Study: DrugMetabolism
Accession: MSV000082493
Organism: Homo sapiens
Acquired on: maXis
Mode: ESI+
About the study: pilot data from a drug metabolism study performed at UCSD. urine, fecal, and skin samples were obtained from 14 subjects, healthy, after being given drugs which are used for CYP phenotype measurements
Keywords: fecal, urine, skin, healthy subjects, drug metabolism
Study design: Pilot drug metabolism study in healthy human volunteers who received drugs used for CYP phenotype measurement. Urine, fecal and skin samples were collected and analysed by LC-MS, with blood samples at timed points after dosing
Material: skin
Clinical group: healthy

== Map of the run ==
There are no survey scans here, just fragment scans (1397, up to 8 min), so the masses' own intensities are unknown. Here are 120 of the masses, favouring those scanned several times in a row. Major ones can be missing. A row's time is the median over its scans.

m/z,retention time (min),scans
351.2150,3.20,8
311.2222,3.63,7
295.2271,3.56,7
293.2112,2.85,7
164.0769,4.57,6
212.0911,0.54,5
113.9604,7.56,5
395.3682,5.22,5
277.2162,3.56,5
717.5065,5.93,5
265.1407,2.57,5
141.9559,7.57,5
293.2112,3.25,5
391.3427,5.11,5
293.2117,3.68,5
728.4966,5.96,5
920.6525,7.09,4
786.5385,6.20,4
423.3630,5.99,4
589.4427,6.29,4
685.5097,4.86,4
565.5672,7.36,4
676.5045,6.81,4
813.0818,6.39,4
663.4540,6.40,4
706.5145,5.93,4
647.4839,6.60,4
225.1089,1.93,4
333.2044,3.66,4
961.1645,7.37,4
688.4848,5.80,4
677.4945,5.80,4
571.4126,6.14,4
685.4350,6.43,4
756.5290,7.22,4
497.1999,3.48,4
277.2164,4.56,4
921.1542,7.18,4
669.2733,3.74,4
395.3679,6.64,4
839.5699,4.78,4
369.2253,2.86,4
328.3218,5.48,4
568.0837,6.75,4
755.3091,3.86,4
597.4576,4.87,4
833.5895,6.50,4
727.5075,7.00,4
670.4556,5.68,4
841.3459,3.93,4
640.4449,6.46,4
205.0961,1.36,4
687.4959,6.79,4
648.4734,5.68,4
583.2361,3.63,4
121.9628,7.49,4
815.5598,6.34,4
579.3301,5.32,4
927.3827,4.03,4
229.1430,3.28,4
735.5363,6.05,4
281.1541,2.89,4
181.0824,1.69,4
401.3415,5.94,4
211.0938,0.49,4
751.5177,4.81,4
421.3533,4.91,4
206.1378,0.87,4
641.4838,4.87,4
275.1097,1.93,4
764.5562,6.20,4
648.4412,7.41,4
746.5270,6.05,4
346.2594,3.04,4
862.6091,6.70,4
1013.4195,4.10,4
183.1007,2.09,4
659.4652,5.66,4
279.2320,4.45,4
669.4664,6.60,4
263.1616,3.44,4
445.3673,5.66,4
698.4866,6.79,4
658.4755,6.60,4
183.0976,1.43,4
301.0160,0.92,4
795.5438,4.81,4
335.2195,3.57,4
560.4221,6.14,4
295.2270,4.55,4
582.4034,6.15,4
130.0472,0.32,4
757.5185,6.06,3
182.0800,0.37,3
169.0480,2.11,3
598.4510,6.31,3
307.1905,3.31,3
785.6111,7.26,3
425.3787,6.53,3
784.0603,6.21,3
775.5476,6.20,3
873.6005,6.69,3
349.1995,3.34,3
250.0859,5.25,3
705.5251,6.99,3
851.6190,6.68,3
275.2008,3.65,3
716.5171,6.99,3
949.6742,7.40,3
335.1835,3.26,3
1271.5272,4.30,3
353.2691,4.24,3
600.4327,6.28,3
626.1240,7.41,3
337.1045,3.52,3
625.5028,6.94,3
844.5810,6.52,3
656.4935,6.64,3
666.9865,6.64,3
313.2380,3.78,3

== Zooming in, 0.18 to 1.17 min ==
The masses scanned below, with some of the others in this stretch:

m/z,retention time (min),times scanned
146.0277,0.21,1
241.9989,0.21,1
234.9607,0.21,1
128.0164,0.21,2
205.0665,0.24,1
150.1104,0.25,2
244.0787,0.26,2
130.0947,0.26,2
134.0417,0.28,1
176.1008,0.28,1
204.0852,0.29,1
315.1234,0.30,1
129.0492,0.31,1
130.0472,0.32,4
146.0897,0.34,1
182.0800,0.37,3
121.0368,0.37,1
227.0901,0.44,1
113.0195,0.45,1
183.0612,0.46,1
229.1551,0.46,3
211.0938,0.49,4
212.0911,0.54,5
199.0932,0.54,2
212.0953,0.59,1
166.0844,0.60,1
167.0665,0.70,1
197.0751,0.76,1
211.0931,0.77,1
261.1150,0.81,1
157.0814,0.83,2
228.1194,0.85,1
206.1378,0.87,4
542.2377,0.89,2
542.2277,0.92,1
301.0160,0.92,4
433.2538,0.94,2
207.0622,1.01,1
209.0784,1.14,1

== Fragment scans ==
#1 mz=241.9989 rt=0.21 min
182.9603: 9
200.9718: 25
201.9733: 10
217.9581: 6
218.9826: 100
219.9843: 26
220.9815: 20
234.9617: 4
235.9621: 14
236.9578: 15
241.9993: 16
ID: Likely inorganic or metal-containing ion. Confidence 0.80.

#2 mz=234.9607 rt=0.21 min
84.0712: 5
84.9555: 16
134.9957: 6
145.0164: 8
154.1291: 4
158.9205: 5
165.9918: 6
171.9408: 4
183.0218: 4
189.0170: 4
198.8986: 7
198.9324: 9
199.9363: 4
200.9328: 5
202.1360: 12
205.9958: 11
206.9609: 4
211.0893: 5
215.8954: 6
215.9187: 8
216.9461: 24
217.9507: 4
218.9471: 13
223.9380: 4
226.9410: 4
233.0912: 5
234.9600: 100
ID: Best ion formula, uncertain: C7H8BrO4+. This scan alone may not settle the call.

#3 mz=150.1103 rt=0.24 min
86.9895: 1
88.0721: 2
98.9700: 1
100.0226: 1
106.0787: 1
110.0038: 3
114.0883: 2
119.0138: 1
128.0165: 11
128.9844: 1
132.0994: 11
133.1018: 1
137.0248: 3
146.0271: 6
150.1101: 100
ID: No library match. No confident formula. Precursor loses H2O to 132.0994, 2 H2O to 114.0883.

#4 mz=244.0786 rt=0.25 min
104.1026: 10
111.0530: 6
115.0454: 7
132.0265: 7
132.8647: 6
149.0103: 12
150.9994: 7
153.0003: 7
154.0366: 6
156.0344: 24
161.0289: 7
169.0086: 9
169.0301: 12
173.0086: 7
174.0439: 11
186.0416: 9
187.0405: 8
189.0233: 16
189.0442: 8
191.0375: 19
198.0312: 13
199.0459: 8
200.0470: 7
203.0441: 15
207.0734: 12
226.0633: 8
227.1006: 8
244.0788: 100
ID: The ion is C8H15NNaO6+. Another ion of the same compound would help confirm this.

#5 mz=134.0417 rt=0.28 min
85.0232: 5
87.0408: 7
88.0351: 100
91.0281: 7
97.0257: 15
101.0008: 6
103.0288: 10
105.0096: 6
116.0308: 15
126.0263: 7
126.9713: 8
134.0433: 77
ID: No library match. No confident formula. Precursor loses H2O to 116.0308, CH2O2 to 88.0351.

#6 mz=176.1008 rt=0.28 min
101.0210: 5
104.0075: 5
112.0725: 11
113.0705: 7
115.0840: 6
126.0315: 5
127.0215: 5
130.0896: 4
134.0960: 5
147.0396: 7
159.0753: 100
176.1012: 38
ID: Likely Citrulline, NC(=O)NCCCC(N)C(=O)O (C6H13N3O3, [M+H]+). This scan alone may not settle the call. Confidence 0.83.
Peak assignments:
  113.0705: C5H9N2O+
  159.0753: C6H11N2O3+
  176.1012: C6H14N3O3+ precursor
Structure candidates for C6H13N3O3 [M+H]+, most likely first:
  Citrulline, NC(=O)NCCCC(N)C(=O)O (83%)
  something else (17%)

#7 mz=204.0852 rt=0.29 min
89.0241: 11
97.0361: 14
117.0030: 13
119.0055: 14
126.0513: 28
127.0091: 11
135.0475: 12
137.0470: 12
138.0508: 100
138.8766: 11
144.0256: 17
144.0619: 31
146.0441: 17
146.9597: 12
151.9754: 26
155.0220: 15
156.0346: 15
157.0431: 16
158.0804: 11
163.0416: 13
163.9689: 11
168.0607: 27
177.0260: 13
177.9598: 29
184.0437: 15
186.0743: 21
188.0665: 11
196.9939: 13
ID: Best ion formula, uncertain: C8H14NO5+.

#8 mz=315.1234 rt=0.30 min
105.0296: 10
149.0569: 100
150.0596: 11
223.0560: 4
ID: Best ion formula, uncertain: C18H19O5+. This scan alone may not settle the call. Much of the strong signal is not assigned to this ion.

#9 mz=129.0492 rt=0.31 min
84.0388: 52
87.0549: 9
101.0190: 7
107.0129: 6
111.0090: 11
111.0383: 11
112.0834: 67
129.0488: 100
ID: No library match. No confident formula. Precursor loses H2O to 111.0383.

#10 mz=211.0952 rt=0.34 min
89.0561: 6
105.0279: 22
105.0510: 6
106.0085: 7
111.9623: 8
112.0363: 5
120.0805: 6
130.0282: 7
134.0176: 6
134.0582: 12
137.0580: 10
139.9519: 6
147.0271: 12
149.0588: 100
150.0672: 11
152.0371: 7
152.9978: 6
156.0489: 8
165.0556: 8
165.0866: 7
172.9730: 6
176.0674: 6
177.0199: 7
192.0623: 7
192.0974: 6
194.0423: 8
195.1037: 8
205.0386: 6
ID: Tentatively 2-(2-Hydroxyethoxy)ethyl benzoate, O=C(OCCOCCO)c1ccccc1 (C11H14O4, [M+H]+). This scan alone may not settle the call. Confidence 0.52.
Peak assignments:
  137.0580: C8H9O2+
  149.0588: C9H9O2+
  165.0556: C9H9O3+
Structure candidates for C11H14O4 [M+H]+, most likely first:
  2-(2-Hydroxyethoxy)ethyl benzoate, O=C(OCCOCCO)c1ccccc1 (52%)
  something else (48%)

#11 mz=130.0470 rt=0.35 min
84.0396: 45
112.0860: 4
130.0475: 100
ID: The ion is C3H9NNaO3+. This scan alone may not settle the call.

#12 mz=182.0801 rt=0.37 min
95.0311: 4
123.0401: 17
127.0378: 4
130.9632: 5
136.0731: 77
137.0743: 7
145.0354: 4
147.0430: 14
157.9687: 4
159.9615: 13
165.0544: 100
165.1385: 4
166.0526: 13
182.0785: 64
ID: The ion is C9H12NO3+. This scan alone may not settle the call.

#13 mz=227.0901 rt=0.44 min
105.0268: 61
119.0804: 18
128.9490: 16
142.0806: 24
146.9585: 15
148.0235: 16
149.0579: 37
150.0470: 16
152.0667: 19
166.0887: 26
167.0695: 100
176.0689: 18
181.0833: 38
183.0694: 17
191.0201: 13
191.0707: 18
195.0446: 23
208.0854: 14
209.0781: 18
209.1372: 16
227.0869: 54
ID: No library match. No confident formula. Precursor loses H2O to 209.0781, CH2O2 to 181.0833, C2H4O2 to 167.0695.

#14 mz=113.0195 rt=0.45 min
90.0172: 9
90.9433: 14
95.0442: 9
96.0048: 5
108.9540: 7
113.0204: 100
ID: Likely inorganic or metal-containing ion. This scan alone may not settle the call. Confidence 0.59.

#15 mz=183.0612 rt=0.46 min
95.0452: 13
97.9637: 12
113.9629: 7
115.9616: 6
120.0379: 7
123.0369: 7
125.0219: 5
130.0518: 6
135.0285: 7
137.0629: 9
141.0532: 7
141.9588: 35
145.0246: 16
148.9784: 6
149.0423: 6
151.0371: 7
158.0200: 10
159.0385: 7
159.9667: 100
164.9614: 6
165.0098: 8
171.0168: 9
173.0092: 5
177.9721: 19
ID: Likely inorganic or metal-containing ion. This scan alone may not settle the call. Confidence 0.74.

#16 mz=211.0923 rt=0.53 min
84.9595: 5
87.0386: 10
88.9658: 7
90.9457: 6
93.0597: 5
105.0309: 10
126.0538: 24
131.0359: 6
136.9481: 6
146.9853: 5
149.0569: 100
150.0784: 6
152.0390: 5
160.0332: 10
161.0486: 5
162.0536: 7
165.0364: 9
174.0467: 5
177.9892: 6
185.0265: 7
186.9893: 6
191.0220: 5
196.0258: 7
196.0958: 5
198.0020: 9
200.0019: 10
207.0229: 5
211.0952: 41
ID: Best ion formula, uncertain: C9H16NaO4+. This scan alone may not settle the call. Confidence 0.75.
Peak assignments:
  105.0309: C5H6NaO+
  149.0569: C7H10NaO2+
  211.0952: C9H16NaO4+ precursor

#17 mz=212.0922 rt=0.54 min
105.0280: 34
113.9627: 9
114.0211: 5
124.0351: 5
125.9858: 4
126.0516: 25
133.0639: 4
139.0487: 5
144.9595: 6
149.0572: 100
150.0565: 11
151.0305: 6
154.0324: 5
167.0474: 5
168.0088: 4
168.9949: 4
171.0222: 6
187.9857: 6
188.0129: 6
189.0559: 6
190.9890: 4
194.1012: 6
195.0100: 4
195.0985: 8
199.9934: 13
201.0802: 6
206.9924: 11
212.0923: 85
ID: Best ion formula, uncertain: C10H14NO4+. This scan alone may not settle the call. Much of the strong signal is not assigned to this ion.

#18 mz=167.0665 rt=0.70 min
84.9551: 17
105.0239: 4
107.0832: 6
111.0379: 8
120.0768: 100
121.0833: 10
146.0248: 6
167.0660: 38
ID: Best ion formula, uncertain: C4H11N2O5+. Another ion of the same compound would help confirm this. Much of the strong signal is not assigned to this ion.

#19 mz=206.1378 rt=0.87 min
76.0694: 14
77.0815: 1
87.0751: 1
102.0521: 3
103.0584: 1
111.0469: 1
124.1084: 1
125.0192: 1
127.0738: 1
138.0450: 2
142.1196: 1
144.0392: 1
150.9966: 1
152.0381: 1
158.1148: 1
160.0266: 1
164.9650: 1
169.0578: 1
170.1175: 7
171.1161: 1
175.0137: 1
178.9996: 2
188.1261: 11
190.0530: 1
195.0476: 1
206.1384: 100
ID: Best ion formula, uncertain: C9H20NO4+. This scan alone may not settle the call.

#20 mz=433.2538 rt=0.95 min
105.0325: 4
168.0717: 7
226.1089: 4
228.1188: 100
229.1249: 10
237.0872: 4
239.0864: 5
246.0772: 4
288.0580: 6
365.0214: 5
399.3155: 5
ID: Tentatively Dexpanthenol, CC(C)(CO)C(O)C(=O)NCCCO (C9H19NO4, [2M+Na]+). Another ion of the same compound would help confirm this. Confidence 0.61.
Peak assignments:
  105.0325: C7H5O+
  228.1188: C9H19NNaO4+
  239.0864: C7H15N2O7+

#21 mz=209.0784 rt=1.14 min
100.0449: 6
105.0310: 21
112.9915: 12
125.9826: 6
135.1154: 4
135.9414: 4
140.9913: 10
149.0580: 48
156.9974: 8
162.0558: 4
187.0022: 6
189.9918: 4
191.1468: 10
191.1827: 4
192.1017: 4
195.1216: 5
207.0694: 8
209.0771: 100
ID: Best ion formula, uncertain: C9H14NaO4+. Confidence 0.64.
Peak assignments:
  105.0310: C5H6NaO+
  209.0771: C9H14NaO4+ precursor

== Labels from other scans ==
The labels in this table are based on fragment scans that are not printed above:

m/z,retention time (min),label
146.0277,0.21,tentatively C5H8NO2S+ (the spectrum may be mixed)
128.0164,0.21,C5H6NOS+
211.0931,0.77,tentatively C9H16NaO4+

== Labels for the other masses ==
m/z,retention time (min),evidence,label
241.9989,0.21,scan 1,probably an inorganic or metal-containing ion
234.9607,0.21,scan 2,tentatively C7H8BrO4+
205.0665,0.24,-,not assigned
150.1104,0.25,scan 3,not assigned
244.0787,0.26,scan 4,probably C8H15NNaO6+
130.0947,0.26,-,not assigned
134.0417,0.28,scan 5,not assigned
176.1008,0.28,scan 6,"likely Citrulline, C6H13N3O3 [M+H]+"
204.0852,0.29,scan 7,tentatively C8H14NO5+
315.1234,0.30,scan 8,tentatively C18H19O5+ (the spectrum may be mixed)
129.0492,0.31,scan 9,not assigned
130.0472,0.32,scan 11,probably C3H9NNaO3+
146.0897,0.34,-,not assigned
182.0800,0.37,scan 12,probably C9H12NO3+
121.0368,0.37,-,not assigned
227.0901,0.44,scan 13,not assigned
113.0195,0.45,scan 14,probably an inorganic or metal-containing ion
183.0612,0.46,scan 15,probably an inorganic or metal-containing ion
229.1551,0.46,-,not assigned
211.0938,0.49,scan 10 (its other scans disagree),"tentatively 2-(2-Hydroxyethoxy)ethyl benzoate, C11H14O4 [M+H]+, usually a lab contaminant"
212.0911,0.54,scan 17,tentatively C10H14NO4+ (the spectrum may be mixed)
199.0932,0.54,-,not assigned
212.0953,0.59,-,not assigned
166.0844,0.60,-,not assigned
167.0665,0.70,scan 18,tentatively C4H11N2O5+ (the spectrum may be mixed)
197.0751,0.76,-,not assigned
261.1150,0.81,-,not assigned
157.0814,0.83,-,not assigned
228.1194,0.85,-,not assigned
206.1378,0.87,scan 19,tentatively C9H20NO4+
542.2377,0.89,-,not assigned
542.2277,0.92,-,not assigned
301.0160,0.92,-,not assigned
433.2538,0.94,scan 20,"tentatively Dexpanthenol, C9H19NO4 [2M+Na]+"
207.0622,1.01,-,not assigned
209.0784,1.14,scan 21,tentatively C9H14NaO4+